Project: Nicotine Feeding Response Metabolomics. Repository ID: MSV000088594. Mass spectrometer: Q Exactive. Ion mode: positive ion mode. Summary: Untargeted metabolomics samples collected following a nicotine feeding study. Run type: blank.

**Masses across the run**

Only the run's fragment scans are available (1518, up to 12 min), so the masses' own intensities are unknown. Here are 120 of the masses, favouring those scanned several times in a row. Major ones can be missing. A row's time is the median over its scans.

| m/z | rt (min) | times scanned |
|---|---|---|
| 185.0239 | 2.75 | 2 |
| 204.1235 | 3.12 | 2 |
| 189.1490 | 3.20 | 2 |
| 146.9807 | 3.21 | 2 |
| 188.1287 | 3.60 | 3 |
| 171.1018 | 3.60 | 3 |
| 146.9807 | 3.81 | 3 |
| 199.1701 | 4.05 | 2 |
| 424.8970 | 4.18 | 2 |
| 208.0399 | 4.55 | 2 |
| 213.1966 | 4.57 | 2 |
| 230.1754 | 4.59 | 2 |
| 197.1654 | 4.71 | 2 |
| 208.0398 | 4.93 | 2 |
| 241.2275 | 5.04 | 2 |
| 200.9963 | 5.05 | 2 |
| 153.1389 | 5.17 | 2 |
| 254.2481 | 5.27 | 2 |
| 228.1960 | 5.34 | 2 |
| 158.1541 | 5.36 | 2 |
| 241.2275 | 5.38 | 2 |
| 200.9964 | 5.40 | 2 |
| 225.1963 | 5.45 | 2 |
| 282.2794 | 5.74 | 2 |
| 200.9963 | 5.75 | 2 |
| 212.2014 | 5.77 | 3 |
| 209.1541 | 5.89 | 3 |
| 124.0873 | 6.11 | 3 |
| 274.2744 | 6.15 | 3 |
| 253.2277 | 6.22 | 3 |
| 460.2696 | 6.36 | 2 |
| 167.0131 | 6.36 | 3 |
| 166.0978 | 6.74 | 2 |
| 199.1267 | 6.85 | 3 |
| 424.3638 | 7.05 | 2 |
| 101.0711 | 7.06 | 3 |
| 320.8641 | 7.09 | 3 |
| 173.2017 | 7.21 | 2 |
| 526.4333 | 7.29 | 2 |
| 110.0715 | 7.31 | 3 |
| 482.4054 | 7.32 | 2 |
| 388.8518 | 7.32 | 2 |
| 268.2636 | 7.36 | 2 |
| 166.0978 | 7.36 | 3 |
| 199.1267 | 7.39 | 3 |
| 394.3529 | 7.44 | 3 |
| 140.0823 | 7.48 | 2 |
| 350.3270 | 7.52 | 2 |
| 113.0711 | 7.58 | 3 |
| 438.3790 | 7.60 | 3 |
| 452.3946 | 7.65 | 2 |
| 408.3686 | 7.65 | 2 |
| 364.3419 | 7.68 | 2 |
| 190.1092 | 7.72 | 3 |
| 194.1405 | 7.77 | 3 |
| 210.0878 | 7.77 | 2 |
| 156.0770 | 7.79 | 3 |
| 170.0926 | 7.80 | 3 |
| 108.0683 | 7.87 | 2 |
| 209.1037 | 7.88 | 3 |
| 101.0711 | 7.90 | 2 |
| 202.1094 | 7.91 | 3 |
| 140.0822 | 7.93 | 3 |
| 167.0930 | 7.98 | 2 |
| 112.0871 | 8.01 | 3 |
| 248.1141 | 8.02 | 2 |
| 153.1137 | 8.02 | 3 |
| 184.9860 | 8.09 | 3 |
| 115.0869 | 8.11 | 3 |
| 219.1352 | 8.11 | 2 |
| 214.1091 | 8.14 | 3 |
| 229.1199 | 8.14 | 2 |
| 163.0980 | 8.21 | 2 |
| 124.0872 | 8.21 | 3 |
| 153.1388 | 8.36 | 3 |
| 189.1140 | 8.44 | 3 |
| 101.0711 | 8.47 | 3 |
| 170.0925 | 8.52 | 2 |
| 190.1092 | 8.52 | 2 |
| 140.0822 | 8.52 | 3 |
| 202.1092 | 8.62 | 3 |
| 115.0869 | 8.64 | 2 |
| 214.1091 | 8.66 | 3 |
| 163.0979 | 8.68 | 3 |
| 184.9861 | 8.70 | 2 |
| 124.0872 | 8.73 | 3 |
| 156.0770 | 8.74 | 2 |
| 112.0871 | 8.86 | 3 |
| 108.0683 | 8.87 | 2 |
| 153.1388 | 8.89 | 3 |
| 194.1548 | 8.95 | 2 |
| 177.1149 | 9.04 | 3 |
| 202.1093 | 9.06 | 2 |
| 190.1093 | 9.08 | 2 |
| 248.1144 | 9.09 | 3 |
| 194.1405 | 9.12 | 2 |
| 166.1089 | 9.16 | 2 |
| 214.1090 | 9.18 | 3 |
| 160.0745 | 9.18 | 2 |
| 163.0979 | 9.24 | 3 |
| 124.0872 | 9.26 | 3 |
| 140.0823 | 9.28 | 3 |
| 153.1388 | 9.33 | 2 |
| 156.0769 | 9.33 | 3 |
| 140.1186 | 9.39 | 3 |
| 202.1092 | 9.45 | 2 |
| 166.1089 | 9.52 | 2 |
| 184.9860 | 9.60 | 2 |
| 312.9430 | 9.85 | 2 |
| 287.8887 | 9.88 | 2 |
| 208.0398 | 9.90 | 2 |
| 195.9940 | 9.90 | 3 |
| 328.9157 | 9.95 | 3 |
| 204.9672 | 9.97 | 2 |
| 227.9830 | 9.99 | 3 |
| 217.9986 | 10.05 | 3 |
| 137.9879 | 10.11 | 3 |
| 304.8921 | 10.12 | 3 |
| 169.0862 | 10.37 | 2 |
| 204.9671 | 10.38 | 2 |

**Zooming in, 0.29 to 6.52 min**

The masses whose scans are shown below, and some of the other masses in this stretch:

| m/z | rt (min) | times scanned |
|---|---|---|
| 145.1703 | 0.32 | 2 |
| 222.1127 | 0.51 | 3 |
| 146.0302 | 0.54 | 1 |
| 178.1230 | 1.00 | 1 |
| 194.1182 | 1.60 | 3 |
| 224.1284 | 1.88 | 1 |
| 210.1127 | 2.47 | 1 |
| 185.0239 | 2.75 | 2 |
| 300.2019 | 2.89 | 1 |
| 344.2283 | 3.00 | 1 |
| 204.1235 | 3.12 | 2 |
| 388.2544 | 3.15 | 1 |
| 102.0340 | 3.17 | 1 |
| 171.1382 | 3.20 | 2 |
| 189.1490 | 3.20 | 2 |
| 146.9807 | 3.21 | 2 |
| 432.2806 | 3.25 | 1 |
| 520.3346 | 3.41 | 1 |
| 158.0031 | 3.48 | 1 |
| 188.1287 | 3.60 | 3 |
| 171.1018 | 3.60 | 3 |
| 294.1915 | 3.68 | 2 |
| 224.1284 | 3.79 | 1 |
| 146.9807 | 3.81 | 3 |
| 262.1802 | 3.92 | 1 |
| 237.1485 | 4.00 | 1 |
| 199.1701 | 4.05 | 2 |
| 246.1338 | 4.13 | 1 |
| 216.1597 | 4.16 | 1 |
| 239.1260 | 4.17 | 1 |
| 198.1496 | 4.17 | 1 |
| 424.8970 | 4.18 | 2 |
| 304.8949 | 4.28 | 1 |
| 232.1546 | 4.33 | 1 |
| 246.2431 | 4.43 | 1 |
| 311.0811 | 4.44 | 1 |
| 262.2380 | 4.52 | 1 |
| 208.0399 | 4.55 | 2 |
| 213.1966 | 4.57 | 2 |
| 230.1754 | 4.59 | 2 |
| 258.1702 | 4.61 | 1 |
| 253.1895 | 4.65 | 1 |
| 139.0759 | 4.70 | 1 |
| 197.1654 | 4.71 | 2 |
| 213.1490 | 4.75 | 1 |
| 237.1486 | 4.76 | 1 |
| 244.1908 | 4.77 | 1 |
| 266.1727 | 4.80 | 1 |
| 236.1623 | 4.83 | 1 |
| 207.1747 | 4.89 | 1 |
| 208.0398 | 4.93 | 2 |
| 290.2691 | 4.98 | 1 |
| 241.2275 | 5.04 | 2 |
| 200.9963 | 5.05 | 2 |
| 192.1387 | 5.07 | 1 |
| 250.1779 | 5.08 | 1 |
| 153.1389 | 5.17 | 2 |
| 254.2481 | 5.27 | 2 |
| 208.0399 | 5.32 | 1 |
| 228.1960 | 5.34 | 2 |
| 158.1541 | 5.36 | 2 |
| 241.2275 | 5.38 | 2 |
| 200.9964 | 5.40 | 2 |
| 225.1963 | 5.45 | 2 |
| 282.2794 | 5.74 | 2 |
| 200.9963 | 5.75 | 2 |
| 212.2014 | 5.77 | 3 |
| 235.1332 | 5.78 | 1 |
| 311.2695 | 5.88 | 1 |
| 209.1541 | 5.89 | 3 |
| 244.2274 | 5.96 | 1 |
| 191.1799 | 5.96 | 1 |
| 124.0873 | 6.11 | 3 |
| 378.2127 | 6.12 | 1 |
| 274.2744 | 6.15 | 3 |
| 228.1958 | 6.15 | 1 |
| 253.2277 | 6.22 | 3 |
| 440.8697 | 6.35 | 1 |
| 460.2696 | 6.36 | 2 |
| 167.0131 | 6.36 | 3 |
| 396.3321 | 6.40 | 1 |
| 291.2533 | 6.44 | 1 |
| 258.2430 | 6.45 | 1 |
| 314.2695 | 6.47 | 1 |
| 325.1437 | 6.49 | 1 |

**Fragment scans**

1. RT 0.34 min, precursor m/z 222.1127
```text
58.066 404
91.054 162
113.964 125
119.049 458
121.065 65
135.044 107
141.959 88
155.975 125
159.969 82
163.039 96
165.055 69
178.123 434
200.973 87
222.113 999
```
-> The ion is C12H16NO3+.
Annotated peaks: 58.066: C3H8N+ (C9H8O3 lost) | 91.054: C7H7+ (C5H9NO3 lost) | 119.049: C8H7O+ (C4H9NO2 lost) | 121.065: C8H9O+ (C4H7NO2 lost) | 135.044: C8H7O2+ (C4H9NO lost) | 163.039: C9H7O3+ (C3H9N lost) | 165.055: C9H9O3+ (C3H7N lost) | 178.123: C11H16NO+ (CO2 lost) | 222.113: C12H16NO3+ (precursor)
Possible structures for C12H16NO3 [M]+ (probability): C[N+](C)(C)CC(=O)c1ccc(C(=O)O)cc1 (in silico), p=9% | C[N+](C)(C)C(C(=O)O)C(=O)c1ccccc1 (in silico), p=7% | not listed, p=84%

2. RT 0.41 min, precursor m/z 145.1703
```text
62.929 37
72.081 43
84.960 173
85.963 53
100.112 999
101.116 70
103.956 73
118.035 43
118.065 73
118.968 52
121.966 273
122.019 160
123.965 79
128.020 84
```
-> C8H21N2+; most likely C8H20N2 as [M+H]+. No structure assigned. Likely class: Organonitrogen compounds.
Annotated peaks: 72.081: C4H10N+ (C4H11N lost) | 100.112: C6H14N+ (C2H7N lost)
Possible structures for C8H20N2 [M+H]+ (probability): N,N'-diethylbutane-1,4-diamine, CCNCCCCNCC, p=17% | not listed, p=83%

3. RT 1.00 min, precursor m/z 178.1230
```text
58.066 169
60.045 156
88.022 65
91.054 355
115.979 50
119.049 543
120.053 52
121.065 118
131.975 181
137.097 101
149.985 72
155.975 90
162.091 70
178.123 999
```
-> The ion is C11H16NO+.
Annotated peaks: 58.066: C3H8N+ (C8H8O lost) | 60.045: C2H6NO+ (C9H10 lost) | 91.054: C7H7+ (C4H9NO lost) | 119.049: C8H7O+ (C3H9N lost) | 121.065: C8H9O+ (C3H7N lost) | 137.097: C9H13O+ (C2H3N lost) | 162.091: C10H12NO+ (CH4 lost) | 178.123: C11H16NO+ (precursor)

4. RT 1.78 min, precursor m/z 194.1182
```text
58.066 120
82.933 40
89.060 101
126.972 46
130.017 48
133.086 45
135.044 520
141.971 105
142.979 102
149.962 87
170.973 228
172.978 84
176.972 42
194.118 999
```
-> The ion is C11H16NO2+.
Annotated peaks: 58.066: C3H8N+ (C8H8O2 lost) | 135.044: C8H7O2+ (C3H9N lost) | 194.118: C11H16NO2+ (precursor)
Possible structures (probability): 4-[2-(methylamino)propyl]benzoic acid, CNC(C)Cc1ccc(C(=O)O)cc1 as [M+H]+, p=6% | 3,4-Methylenedioxy-N-methylamphetamine (MDMA), CNC(C)Cc1ccc2c(c1)OCO2 as [M+H]+, p=6% | (4-carboxyphenyl)methyl-trimethylazanium, C[N+](C)(C)Cc1ccc(C(=O)O)cc1 as [M]+, p=5% | not listed, p=83%

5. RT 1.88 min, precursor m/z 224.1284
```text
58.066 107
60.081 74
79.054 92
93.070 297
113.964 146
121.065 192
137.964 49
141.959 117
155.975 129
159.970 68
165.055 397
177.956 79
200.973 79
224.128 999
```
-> The ion is C12H18NO3+.
Annotated peaks: 58.066: C3H8N+ (C9H10O3 lost) | 60.081: C3H10N+ (C9H8O3 lost) | 79.054: C6H7+ (C6H11NO3 lost) | 93.070: C7H9+ (C5H9NO3 lost) | 121.065: C8H9O+ (C4H9NO2 lost) | 165.055: C9H9O3+ (C3H9N lost) | 224.128: C12H18NO3+ (precursor)

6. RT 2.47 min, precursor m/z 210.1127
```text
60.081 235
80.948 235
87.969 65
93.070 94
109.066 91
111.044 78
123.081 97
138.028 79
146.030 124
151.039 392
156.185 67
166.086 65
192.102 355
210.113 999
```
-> The ion is C11H16NO3+.
Annotated peaks: 60.081: C3H10N+ (C8H6O3 lost) | 93.070: C7H9+ (C4H7NO3 lost) | 109.066: C7H9O+ (C4H7NO2 lost) | 111.044: C6H7O2+ (C5H9NO lost) | 123.081: C8H11O+ (C3H5NO2 lost) | 151.039: C8H7O3+ (C3H9N lost) | 166.086: C9H12NO2+ (C2H4O lost) | 192.102: C11H14NO2+ (H2O lost) | 210.113: C11H16NO3+ (precursor)

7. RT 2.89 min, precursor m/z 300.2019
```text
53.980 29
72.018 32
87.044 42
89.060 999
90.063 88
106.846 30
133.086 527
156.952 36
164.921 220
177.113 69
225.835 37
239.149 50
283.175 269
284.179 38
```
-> C12H26O7, seen as [M+NH4]+; assigned to Hexaethylene glycol, OCCOCCOCCOCCOCCOCCO.
Annotated peaks: 87.044: C4H7O2+ | 89.060: C4H9O2+ from *CCOCCO | 133.086: C6H13O3+ from *CCOCCOCCO | 239.149: C10H23O6+ from *OCCOCCOCCOCCOCCO | 283.175: C12H27O7+ (NH3 lost)
Possible structures for C12H26O7 [M+NH4]+ (probability): Hexaethylene glycol, OCCOCCOCCOCCOCCOCCO, p=96% | not listed, p=4%

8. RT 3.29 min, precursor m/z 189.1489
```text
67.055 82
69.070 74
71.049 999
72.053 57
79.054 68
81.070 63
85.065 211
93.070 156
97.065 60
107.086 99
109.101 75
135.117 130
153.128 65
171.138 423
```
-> C10H21O3+; most likely C10H20O3 as [M+H]+. No structure assigned.
Annotated peaks: 67.055: C5H7+ | 69.070: C5H9+ (C5H12O3 lost) | 71.049: C4H7O+ (C6H14O2 lost) | 79.054: C6H7+ | 81.070: C6H9+ | 85.065: C5H9O+ (C5H12O2 lost) | 93.070: C7H9+ | 97.065: C6H9O+ | 107.086: C8H11+ | 109.101: C8H13+ | 135.117: C10H15+ (3 H2O lost) | 153.128: C10H17O+ (2 H2O lost) | 171.138: C10H19O2+ (H2O lost)
Possible structures for C10H20O3 [M+H]+ (probability): 10-Hydroxydecanoic acid, O=C(O)CCCCCCCCCO, p=6% | 2,6-Dimethyl-7-octene-2,3,6-triol, C=CC(C)(O)CCC(O)C(C)(C)O, p=4% | not listed, p=90%

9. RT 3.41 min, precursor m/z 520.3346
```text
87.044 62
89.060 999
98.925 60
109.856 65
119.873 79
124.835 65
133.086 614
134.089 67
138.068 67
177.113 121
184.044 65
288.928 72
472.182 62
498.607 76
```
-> C22H46O12, seen as [M+NH4]+; assigned to undecaethylene glycol, OCCOCCOCCOCCOCCOCCOCCOCCOCCOCCOCCO. Likely class: Organooxygen compounds.
Annotated peaks: 87.044: C4H7O2+ | 89.060: C4H9O2+ from *CCOCCO | 133.086: C6H13O3+ from *CCOCCOCCO | 177.113: C8H17O4+ from *CCOCCOCCOCCO | 184.044: C4H10NO7+
Possible structures for C22H46O12 [M+NH4]+ (probability): undecaethylene glycol, OCCOCCOCCOCCOCCOCCOCCOCCOCCOCCOCCO, p=92% | not listed, p=8%

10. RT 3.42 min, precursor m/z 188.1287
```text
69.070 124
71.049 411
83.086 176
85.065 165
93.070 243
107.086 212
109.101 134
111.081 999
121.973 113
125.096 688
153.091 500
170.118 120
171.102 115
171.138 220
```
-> C9H18NO3+; most likely C9H14O3 as [M+NH4]+. No structure assigned.
Annotated peaks: 69.070: C5H9+ (C4H9NO3 lost) | 71.049: C4H7O+ (C5H11NO2 lost) | 83.086: C6H11+ (C3H7NO3 lost) | 85.065: C5H9O+ (C4H9NO2 lost) | 93.070: C7H9+ | 107.086: C8H11+ | 109.101: C8H13+ (CH5NO3 lost) | 111.081: C7H11O+ (C2H7NO2 lost) | 125.096: C8H13O+ (CH5NO2 lost) | 153.091: C9H13O2+ (H2O + NH3 lost) | 170.118: C9H16NO2+ (H2O lost) | 171.102: C9H15O3+ (NH3 lost)

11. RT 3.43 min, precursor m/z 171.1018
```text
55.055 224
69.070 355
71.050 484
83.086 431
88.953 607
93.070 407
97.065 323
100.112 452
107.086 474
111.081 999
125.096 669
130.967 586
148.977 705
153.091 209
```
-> Comes out with scan 10, and the two masses fit one molecule, C9H14O3, as [M+NH4]+ there and [M+H]+ here. That would make the ion C9H15O3+.
Annotated peaks: 55.055: C4H7+ (C5H8O3 lost) | 69.070: C5H9+ (C4H6O3 lost) | 71.050: C4H7O+ (C5H8O2 lost) | 83.086: C6H11+ (C3H4O3 lost) | 93.070: C7H9+ (C2H6O3 lost) | 97.065: C6H9O+ (C3H6O2 lost) | 107.086: C8H11+ (CH2O2 + H2O lost) | 111.081: C7H11O+ (C2H4O2 lost) | 125.096: C8H13O+ (CH2O2 lost) | 153.091: C9H13O2+ (H2O lost)

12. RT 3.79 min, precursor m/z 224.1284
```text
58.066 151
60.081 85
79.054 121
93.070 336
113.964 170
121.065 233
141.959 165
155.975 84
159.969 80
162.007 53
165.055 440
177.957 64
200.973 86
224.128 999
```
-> The ion is C12H18NO3+. A better scan would help confirm this.
Annotated peaks: 58.066: C3H8N+ (C9H10O3 lost) | 60.081: C3H10N+ (C9H8O3 lost) | 79.054: C6H7+ (C6H11NO3 lost) | 93.070: C7H9+ (C5H9NO3 lost) | 121.065: C8H9O+ (C4H9NO2 lost) | 165.055: C9H9O3+ (C3H9N lost) | 224.128: C12H18NO3+ (precursor)

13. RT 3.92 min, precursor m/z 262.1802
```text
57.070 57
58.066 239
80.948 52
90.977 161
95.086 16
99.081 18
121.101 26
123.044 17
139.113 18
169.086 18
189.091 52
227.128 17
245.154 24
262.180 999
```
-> The ion is C16H24NO2+.
Annotated peaks: 57.070: C4H9+ | 58.066: C3H8N+ | 95.086: C7H11+ (C9H13NO2 lost) | 99.081: C6H11O+ (C10H13NO lost) | 121.101: C9H13+ (C7H11NO2 lost) | 123.044: C7H7O2+ (C9H17N lost) | 139.113: C9H15O+ (C7H9NO lost) | 189.091: C12H13O2+ (C4H11N lost) | 245.154: C16H21O2+ (NH3 lost) | 262.180: C16H24NO2+ (precursor)

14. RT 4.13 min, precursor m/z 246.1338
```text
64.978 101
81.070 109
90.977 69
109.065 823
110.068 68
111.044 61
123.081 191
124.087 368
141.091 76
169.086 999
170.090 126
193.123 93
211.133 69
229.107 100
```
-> C11H20NO5+; most likely C11H16O5 as [M+NH4]+. No structure assigned.
Annotated peaks: 81.070: C6H9+ (C5H11NO5 lost) | 109.065: C7H9O+ (C4H11NO4 lost) | 111.044: C6H7O2+ (C5H13NO3 lost) | 123.081: C8H11O+ (C3H9NO4 lost) | 141.091: C8H13O2+ (C3H7NO3 lost) | 169.086: C9H13O3+ (C2H7NO2 lost) | 229.107: C11H17O5+ (NH3 lost)

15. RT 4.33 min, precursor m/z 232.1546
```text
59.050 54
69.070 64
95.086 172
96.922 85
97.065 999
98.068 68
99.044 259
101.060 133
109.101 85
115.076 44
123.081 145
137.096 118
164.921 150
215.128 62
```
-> C11H22NO4+; most likely C11H18O4 as [M+NH4]+. No structure assigned.
Annotated peaks: 59.050: C3H7O+ (C8H15NO3 lost) | 69.070: C5H9+ (C6H13NO4 lost) | 95.086: C7H11+ (C4H11NO4 lost) | 97.065: C6H9O+ (C5H13NO3 lost) | 99.044: C5H7O2+ (C6H15NO2 lost) | 101.060: C5H9O2+ (C6H13NO2 lost) | 109.101: C8H13+ (C3H9NO4 lost) | 115.076: C6H11O2+ (C5H11NO2 lost) | 123.081: C8H11O+ | 137.096: C9H13O+ | 215.128: C11H19O4+ (NH3 lost)

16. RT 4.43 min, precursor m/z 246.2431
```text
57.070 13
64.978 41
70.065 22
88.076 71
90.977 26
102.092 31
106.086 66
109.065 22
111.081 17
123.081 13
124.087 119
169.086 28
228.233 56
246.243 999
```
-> The ion is C14H32NO2+. Likely class: Fatty Acyls.
Annotated peaks: 57.070: C4H9+ (C10H23NO2 lost) | 111.081: C7H11O+ | 228.233: C14H30NO+ (H2O lost) | 246.243: C14H32NO2+ (precursor)

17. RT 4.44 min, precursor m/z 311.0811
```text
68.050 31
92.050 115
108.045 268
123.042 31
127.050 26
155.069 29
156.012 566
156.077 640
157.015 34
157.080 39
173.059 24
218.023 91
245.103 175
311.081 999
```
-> [M+H]+ of C12H14N4O4S, probably Sulfadimethoxine, COc1cc(NS(=O)(=O)c2ccc(N)cc2)nc(OC)n1.
Annotated peaks: 68.050: C4H6N+ | 92.050: C6H6N+ from *c1ccc(N)cc1 | 108.045: C6H6NO+ | 123.042: C2H7N2O4+ (C10H8N2S lost) | 156.012: C6H6NO2S+ from *S(=O)(=O)c1ccc(N)cc1 | 156.077: C6H10N3O2+ from *Nc1cc(OC)nc(OC)n1 | 218.023: C6H8N3O4S+ from *S(=O)(=O)Nc1cc(OC)nc(OC)n1 | 245.103: C12H13N4O2+ (H2O2S lost) | 311.081: C12H15N4O4S+ (precursor)
Possible structures for C12H14N4O4S [M+H]+ (probability): Sulfadimethoxine, COc1cc(NS(=O)(=O)c2ccc(N)cc2)nc(OC)n1, p=79% | sulphamoprine, COc1cc(OC)nc(NS(=O)(=O)c2ccc(N)cc2)n1, p=9% | Sulfadoxine, COc1ncnc(NS(=O)(=O)c2ccc(N)cc2)c1OC, p=5% | not listed, p=7%

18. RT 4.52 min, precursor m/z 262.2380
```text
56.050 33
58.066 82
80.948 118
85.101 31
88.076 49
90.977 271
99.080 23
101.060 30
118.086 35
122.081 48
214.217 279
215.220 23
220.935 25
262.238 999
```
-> The ion is C14H32NO3+. Likely class: Organonitrogen compounds.
Annotated peaks: 56.050: C3H6N+ | 58.066: C3H8N+ | 85.101: C6H13+ (C8H19NO3 lost) | 88.076: C4H10NO+ (C10H22O2 lost) | 99.080: C6H11O+ | 101.060: C5H9O2+ | 118.086: C5H12NO2+ (C9H20O lost) | 122.081: C4H12NO3+ (C10H20 lost) | 214.217: C13H28NO+ (CH4O2 lost) | 262.238: C14H32NO3+ (precursor)
Possible structures for C14H32NO3 [M]+ (probability): CCCCCCCCCC[N+](O)(CCO)CCO (in silico), p=15% | not listed, p=85%

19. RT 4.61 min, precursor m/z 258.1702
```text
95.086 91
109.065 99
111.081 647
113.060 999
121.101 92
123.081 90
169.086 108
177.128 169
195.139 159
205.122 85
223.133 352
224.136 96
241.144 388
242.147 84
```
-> C13H24NO4+; most likely C13H20O4 as [M+NH4]+. No structure assigned.
Annotated peaks: 95.086: C7H11+ (C6H13NO4 lost) | 109.065: C7H9O+ (C6H15NO3 lost) | 111.081: C7H11O+ (C6H13NO3 lost) | 113.060: C6H9O2+ (C7H15NO2 lost) | 121.101: C9H13+ (C4H11NO4 lost) | 123.081: C8H11O+ (C5H13NO3 lost) | 169.086: C9H13O3+ (C4H11NO lost) | 177.128: C12H17O+ | 195.139: C12H19O2+ (CH5NO2 lost) | 205.122: C13H17O2+ (2 H2O + NH3 lost) | 223.133: C13H19O3+ (H2O + NH3 lost) | 241.144: C13H21O4+ (NH3 lost)

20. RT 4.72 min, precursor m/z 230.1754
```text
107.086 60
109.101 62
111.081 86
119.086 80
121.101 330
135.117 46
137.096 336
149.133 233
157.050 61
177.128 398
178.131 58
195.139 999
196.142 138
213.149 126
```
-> C12H24NO3+; most likely C12H20O3 as [M+NH4]+. No structure assigned. Likely class: Lactones.
Annotated peaks: 107.086: C8H11+ | 109.101: C8H13+ (C4H11NO3 lost) | 111.081: C7H11O+ (C5H13NO2 lost) | 119.086: C9H11+ | 121.101: C9H13+ | 135.117: C10H15+ | 137.096: C9H13O+ | 149.133: C11H17+ | 177.128: C12H17O+ (2 H2O + NH3 lost) | 195.139: C12H19O2+ (H2O + NH3 lost) | 213.149: C12H21O3+ (NH3 lost)

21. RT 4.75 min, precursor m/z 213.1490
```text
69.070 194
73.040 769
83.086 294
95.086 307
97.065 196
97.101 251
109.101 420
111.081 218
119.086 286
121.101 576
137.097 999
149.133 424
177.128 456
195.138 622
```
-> C12H21O3+; most likely C12H20O3 as [M+H]+. No structure assigned.
Annotated peaks: 69.070: C5H9+ (C7H12O3 lost) | 83.086: C6H11+ (C6H10O3 lost) | 95.086: C7H11+ (C5H10O3 lost) | 97.065: C6H9O+ (C6H12O2 lost) | 97.101: C7H13+ (C5H8O3 lost) | 109.101: C8H13+ (C4H8O3 lost) | 111.081: C7H11O+ (C5H10O2 lost) | 119.086: C9H11+ | 121.101: C9H13+ (C3H8O3 lost) | 137.097: C9H13O+ (C3H8O2 lost) | 149.133: C11H17+ (CH2O2 + H2O lost) | 177.128: C12H17O+ (2 H2O lost) | 195.138: C12H19O2+ (H2O lost)

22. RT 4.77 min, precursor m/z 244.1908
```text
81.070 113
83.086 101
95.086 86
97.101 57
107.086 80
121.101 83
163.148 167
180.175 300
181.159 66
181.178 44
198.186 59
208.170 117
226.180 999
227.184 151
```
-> C13H26NO3+; most likely C13H25NO3 as [M+H]+. No structure assigned.
Annotated peaks: 81.070: C6H9+ (C7H17NO3 lost) | 83.086: C6H11+ (C7H15NO3 lost) | 95.086: C7H11+ (C6H15NO3 lost) | 97.101: C7H13+ (C6H13NO3 lost) | 107.086: C8H11+ | 121.101: C9H13+ | 163.148: C12H19+ | 180.175: C12H22N+ (CH2O2 + H2O lost) | 181.159: C12H21O+ (CH5NO2 lost) | 198.186: C12H24NO+ (CH2O2 lost) | 208.170: C13H22NO+ (2 H2O lost) | 226.180: C13H24NO2+ (H2O lost)

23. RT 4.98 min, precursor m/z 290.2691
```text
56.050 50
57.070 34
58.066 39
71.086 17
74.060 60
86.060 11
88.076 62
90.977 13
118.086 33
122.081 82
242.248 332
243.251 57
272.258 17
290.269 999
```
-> C16H36NO3+; most likely C16H35NO3 as [M+H]+. No structure assigned. Likely class: Organonitrogen compounds.
Annotated peaks: 56.050: C3H6N+ | 57.070: C4H9+ | 58.066: C3H8N+ | 71.086: C5H11+ | 74.060: C3H8NO+ | 88.076: C4H10NO+ | 118.086: C5H12NO2+ (C11H24O lost) | 122.081: C4H12NO3+ (C12H24 lost) | 242.248: C15H32NO+ (CH4O2 lost) | 272.258: C16H34NO2+ (H2O lost) | 290.269: C16H36NO3+ (precursor)
Possible structures for C16H35NO3 [M+H]+ (probability): N,N-bis(2-hydroxyethyl)dodecan-1-amine oxide, CCCCCCCCCCCC[N+]([O-])(CCO)CCO, p=49% | not listed, p=51%

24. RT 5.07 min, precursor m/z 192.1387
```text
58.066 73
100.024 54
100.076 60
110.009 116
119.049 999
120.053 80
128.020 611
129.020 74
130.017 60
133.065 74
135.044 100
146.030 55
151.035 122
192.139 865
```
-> The ion is C12H18NO+.
Annotated peaks: 58.066: C3H8N+ (C9H10O lost) | 100.076: C5H10NO+ (C7H8 lost) | 119.049: C8H7O+ (C4H11N lost) | 133.065: C9H9O+ (C3H9N lost) | 192.139: C12H18NO+ (precursor)

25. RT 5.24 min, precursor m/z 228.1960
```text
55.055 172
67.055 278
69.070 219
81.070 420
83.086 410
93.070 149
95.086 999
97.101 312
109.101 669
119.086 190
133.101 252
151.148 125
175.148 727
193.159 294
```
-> The ion is C13H26NO2+. Likely class: Fatty Acyls.
Annotated peaks: 55.055: C4H7+ (C9H19NO2 lost) | 67.055: C5H7+ (C8H19NO2 lost) | 69.070: C5H9+ (C8H17NO2 lost) | 81.070: C6H9+ (C7H17NO2 lost) | 83.086: C6H11+ (C7H15NO2 lost) | 93.070: C7H9+ | 95.086: C7H11+ (C6H15NO2 lost) | 97.101: C7H13+ (C6H13NO2 lost) | 109.101: C8H13+ (C5H13NO2 lost) | 119.086: C9H11+ | 133.101: C10H13+ | 151.148: C11H19+ (C2H7NO2 lost) | 175.148: C13H19+ (2 H2O + NH3 lost) | 193.159: C13H21O+ (H2O + NH3 lost)

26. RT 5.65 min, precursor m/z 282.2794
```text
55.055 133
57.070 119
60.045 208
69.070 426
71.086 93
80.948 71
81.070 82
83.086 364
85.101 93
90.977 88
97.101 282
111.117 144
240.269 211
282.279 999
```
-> The ion is C18H36NO+.
Annotated peaks: 55.055: C4H7+ | 57.070: C4H9+ | 60.045: C2H6NO+ | 69.070: C5H9+ | 71.086: C5H11+ | 81.070: C6H9+ | 83.086: C6H11+ (C12H25NO lost) | 85.101: C6H13+ (C12H23NO lost) | 97.101: C7H13+ (C11H23NO lost) | 111.117: C8H15+ (C10H21NO lost) | 240.269: C16H34N+ (C2H2O lost) | 282.279: C18H36NO+ (precursor)
Possible structures (probability): N-[(E)-hexadec-2-enyl]acetamide, CCCCCCCCCCCCCC=CCNC(C)=O as [M+H]+, p=38% | N-[(2S,3R)-3-hydroxyhexadecan-2-yl]acetamide, CCCCCCCCCCCCCC(O)C(C)NC(C)=O as [M+H-H2O]+, p=8% | not listed, p=54%

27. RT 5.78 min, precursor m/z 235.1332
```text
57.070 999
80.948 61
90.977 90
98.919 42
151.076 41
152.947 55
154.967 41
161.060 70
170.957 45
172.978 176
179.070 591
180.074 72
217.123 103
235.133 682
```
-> C14H19O3+; most likely C14H18O3 as [M+H]+. No structure assigned.
Annotated peaks: 57.070: C4H9+ (C10H10O3 lost) | 151.076: C9H11O2+ (C5H8O lost) | 161.060: C10H9O2+ (C4H10O lost) | 179.070: C10H11O3+ (C4H8 lost) | 217.123: C14H17O2+ (H2O lost) | 235.133: C14H19O3+ (precursor)
Possible structures for C14H18O3 [M+H]+ (probability): 7-tert-butyl-5,8-dihydroxy-3,4-dihydro-2H-naphthalen-1-one, CC(C)(C)c1cc(O)c2c(c1O)C(=O)CCC2, p=9% | 1-(3-acetyl-5-tert-butyl-2-hydroxyphenyl)ethanone, CC(=O)c1cc(C(C)(C)C)cc(C(C)=O)c1O, p=4% | CC(C)(C)c1cc(C(=O)O)c(O)c2c1CCC2, p=4% | not listed, p=83%

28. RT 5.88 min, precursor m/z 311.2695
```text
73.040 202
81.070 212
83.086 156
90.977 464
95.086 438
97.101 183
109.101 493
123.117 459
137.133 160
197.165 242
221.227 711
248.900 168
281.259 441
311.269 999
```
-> The ion is C18H35N2O2+.
Annotated peaks: 73.040: C2H5N2O+ | 81.070: C6H9+ | 83.086: C6H11+ | 95.086: C7H11+ | 97.101: C7H13+ | 109.101: C8H13+ | 123.117: C9H15+ (C9H20N2O2 lost) | 137.133: C10H17+ (C8H18N2O2 lost) | 197.165: C11H21N2O+ (C7H14O lost) | 221.227: C16H29+ (C2H6N2O2 lost) | 281.259: C17H33N2O+ (CH2O lost) | 311.269: C18H35N2O2+ (precursor)

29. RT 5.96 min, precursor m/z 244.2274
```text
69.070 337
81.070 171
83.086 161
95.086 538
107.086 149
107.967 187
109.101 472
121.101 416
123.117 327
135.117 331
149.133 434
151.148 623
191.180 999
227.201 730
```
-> C14H30NO2+; most likely C14H26O2 as [M+NH4]+. No structure assigned.
Annotated peaks: 69.070: C5H9+ (C9H21NO2 lost) | 81.070: C6H9+ | 83.086: C6H11+ (C8H19NO2 lost) | 95.086: C7H11+ | 107.086: C8H11+ | 109.101: C8H13+ | 121.101: C9H13+ | 123.117: C9H15+ | 149.133: C11H17+ | 151.148: C11H19+ | 191.180: C14H23+ (2 H2O + NH3 lost) | 227.201: C14H27O2+ (NH3 lost)

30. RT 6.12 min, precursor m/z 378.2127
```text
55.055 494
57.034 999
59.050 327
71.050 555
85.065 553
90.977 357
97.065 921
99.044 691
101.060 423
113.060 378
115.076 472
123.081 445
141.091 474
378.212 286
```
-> The ion is C17H32NO8+.
Annotated peaks: 55.055: C4H7+ | 57.034: C3H5O+ | 59.050: C3H7O+ | 71.050: C4H7O+ | 85.065: C5H9O+ | 97.065: C6H9O+ | 99.044: C5H7O2+ | 101.060: C5H9O2+ | 113.060: C6H9O2+ | 115.076: C6H11O2+ | 123.081: C8H11O+ | 141.091: C8H13O2+ | 378.212: C17H32NO8+ (precursor)
Possible structures for C17H28O8 [M+NH4]+ (probability): C(OCC(COCC1CO1)(COCC1CO1)COCC1CO1)C1CO1, p=23% | not listed, p=77%

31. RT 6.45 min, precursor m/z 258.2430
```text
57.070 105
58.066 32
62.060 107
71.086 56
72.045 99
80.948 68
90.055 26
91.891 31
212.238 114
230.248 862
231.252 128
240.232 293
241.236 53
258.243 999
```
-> C15H32NO2+; most likely C15H31NO2 as [M+H]+. No structure assigned.
Annotated peaks: 57.070: C4H9+ | 62.060: C2H8NO+ (C13H24O lost) | 71.086: C5H11+ (C10H21NO2 lost) | 72.045: C3H6NO+ (C12H26O lost) | 212.238: C14H30N+ (CH2O2 lost) | 230.248: C14H32NO+ (CO lost) | 240.232: C15H30NO+ (H2O lost) | 258.243: C15H32NO2+ (precursor)

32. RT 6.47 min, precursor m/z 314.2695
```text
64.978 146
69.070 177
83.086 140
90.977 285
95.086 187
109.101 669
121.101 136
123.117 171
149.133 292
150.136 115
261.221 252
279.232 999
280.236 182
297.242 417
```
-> C18H36NO3+; most likely C18H32O3 as [M+NH4]+. No structure assigned.
Annotated peaks: 69.070: C5H9+ | 83.086: C6H11+ | 95.086: C7H11+ | 109.101: C8H13+ | 121.101: C9H13+ | 123.117: C9H15+ (C9H21NO3 lost) | 149.133: C11H17+ | 261.221: C18H29O+ (2 H2O + NH3 lost) | 279.232: C18H31O2+ (H2O + NH3 lost) | 297.242: C18H33O3+ (NH3 lost)

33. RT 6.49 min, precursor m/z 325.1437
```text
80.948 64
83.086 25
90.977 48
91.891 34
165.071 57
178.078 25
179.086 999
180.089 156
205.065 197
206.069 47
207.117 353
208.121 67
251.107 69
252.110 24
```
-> C20H21O4+; most likely C20H20O4 as [M+H]+. No structure assigned.
Annotated peaks: 165.071: C13H9+ (C7H12O4 lost) | 179.086: C14H11+ (C6H10O4 lost) | 205.065: C15H9O+ (C5H12O3 lost) | 207.117: C16H15+ (C4H6O4 lost) | 251.107: C17H15O2+ (C3H6O2 lost)

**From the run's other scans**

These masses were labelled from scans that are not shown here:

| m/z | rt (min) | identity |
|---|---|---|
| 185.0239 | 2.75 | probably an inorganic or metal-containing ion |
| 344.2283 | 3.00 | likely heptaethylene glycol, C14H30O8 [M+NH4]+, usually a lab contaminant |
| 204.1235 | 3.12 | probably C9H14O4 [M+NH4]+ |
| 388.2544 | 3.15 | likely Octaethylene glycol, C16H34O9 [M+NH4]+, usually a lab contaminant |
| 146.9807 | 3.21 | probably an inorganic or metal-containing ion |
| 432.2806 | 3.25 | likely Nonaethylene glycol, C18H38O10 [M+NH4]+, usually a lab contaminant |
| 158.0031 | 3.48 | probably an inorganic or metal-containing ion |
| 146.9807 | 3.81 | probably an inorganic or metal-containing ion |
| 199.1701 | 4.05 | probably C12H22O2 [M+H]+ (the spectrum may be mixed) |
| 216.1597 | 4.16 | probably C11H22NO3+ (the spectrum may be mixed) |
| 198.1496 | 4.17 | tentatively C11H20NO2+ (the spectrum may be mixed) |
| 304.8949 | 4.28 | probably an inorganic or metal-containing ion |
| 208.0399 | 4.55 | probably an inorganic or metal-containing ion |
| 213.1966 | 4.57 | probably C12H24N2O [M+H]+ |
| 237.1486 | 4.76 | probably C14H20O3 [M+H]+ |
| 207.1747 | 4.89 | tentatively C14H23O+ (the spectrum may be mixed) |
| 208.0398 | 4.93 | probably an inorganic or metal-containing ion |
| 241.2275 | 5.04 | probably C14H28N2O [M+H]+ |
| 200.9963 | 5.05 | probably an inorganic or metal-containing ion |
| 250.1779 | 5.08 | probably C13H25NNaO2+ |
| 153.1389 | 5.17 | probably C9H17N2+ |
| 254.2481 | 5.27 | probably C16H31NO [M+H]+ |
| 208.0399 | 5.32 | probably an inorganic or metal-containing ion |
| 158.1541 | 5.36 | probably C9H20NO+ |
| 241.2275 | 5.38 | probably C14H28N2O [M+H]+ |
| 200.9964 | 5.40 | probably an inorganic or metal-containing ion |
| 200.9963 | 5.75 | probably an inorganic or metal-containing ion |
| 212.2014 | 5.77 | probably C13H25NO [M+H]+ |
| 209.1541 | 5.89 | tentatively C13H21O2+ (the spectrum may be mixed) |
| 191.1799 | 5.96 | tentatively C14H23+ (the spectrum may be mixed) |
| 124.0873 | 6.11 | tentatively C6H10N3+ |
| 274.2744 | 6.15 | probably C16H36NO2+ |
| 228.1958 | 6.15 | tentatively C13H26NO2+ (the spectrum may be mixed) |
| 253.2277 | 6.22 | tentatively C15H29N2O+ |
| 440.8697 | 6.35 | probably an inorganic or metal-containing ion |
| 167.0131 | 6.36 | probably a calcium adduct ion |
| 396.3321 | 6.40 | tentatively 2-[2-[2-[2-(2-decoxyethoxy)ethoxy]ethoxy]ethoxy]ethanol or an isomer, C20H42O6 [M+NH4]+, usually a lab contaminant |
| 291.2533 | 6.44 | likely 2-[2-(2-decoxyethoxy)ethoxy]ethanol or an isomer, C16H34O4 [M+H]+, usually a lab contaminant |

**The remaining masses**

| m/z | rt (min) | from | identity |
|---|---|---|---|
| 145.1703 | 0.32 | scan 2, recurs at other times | probably C8H20N2 [M+H]+ (perhaps background, or a peak's tail) |
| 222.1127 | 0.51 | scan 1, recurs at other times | C12H16NO3+ (perhaps background, or a peak's tail) |
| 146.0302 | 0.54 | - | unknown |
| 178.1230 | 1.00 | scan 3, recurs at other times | C11H16NO+ (perhaps background, or a peak's tail) |
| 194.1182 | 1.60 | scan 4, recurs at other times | C11H16NO2+ (perhaps background, or a peak's tail) |
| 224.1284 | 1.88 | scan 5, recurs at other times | C12H18NO3+ (perhaps background, or a peak's tail) |
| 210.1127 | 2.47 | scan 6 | C11H16NO3+ |
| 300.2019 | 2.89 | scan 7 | Hexaethylene glycol, C12H26O7 [M+NH4]+, usually a lab contaminant |
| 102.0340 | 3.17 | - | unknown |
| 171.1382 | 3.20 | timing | probably [M+H-H2O]+ of the molecule that gives 189.1490 (C10H20O3) |
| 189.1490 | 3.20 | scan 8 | probably C10H20O3 [M+H]+ |
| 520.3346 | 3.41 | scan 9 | undecaethylene glycol, C22H46O12 [M+NH4]+, usually a lab contaminant |
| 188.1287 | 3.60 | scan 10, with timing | probably [M+NH4]+ of the molecule that gives 171.1018 (C9H14O3) |
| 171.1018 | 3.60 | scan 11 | probably C9H14O3 [M+H]+ |
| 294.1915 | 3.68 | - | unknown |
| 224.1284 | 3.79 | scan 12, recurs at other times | probably C12H18NO3+ (perhaps background, or a peak's tail) |
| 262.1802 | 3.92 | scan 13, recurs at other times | C16H24NO2+ (perhaps background, or a peak's tail) |
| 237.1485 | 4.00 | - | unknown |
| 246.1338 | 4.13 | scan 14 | probably C11H16O5 [M+NH4]+ |
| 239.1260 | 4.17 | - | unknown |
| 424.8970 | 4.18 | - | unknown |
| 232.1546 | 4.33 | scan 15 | probably C11H18O4 [M+NH4]+ |
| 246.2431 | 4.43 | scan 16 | C14H32NO2+ |
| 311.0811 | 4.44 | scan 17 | likely Sulfadimethoxine, C12H14N4O4S [M+H]+, often an added standard |
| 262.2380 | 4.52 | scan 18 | C14H32NO3+ |
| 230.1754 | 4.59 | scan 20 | probably C12H20O3 [M+NH4]+ |
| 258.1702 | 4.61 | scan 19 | probably C13H20O4 [M+NH4]+ |
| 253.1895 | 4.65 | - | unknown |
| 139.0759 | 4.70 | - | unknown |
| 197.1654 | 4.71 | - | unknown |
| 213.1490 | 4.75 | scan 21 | probably C12H20O3 [M+H]+ |
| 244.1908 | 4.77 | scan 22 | probably C13H25NO3 [M+H]+ |
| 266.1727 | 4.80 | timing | probably [M+Na]+ of the molecule that gives 244.1908 (C13H25NO3) |
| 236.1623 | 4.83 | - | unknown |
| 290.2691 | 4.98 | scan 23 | probably C16H35NO3 [M+H]+ |
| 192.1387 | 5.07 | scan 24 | C12H18NO+ |
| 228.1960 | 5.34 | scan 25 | C13H26NO2+ |
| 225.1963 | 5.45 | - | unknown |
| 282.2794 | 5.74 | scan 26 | C18H36NO+ |
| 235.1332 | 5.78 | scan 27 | probably C14H18O3 [M+H]+ |
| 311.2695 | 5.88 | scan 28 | C18H35N2O2+ |
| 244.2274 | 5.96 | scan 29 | probably C14H26O2 [M+NH4]+ |
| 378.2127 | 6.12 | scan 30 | C17H32NO8+ |
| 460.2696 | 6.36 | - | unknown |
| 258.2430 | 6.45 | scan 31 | probably C15H31NO2 [M+H]+ |
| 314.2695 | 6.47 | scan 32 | probably C18H32O3 [M+NH4]+ |
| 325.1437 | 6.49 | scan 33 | probably C20H20O4 [M+H]+ |

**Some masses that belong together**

- At 3.20 min, 2 masses probably come from one molecule, C10H20O3: 189.1490 [M+H]+ and 171.1382 [M+H-H2O]+.
- At 3.60 min, 2 masses probably come from one molecule, C9H14O3: 171.1018 [M+H]+ and 188.1287 [M+NH4]+.
- At 4.77 min, 2 masses probably come from one molecule, C13H25NO3: 244.1908 [M+H]+ and 266.1727 [M+Na]+.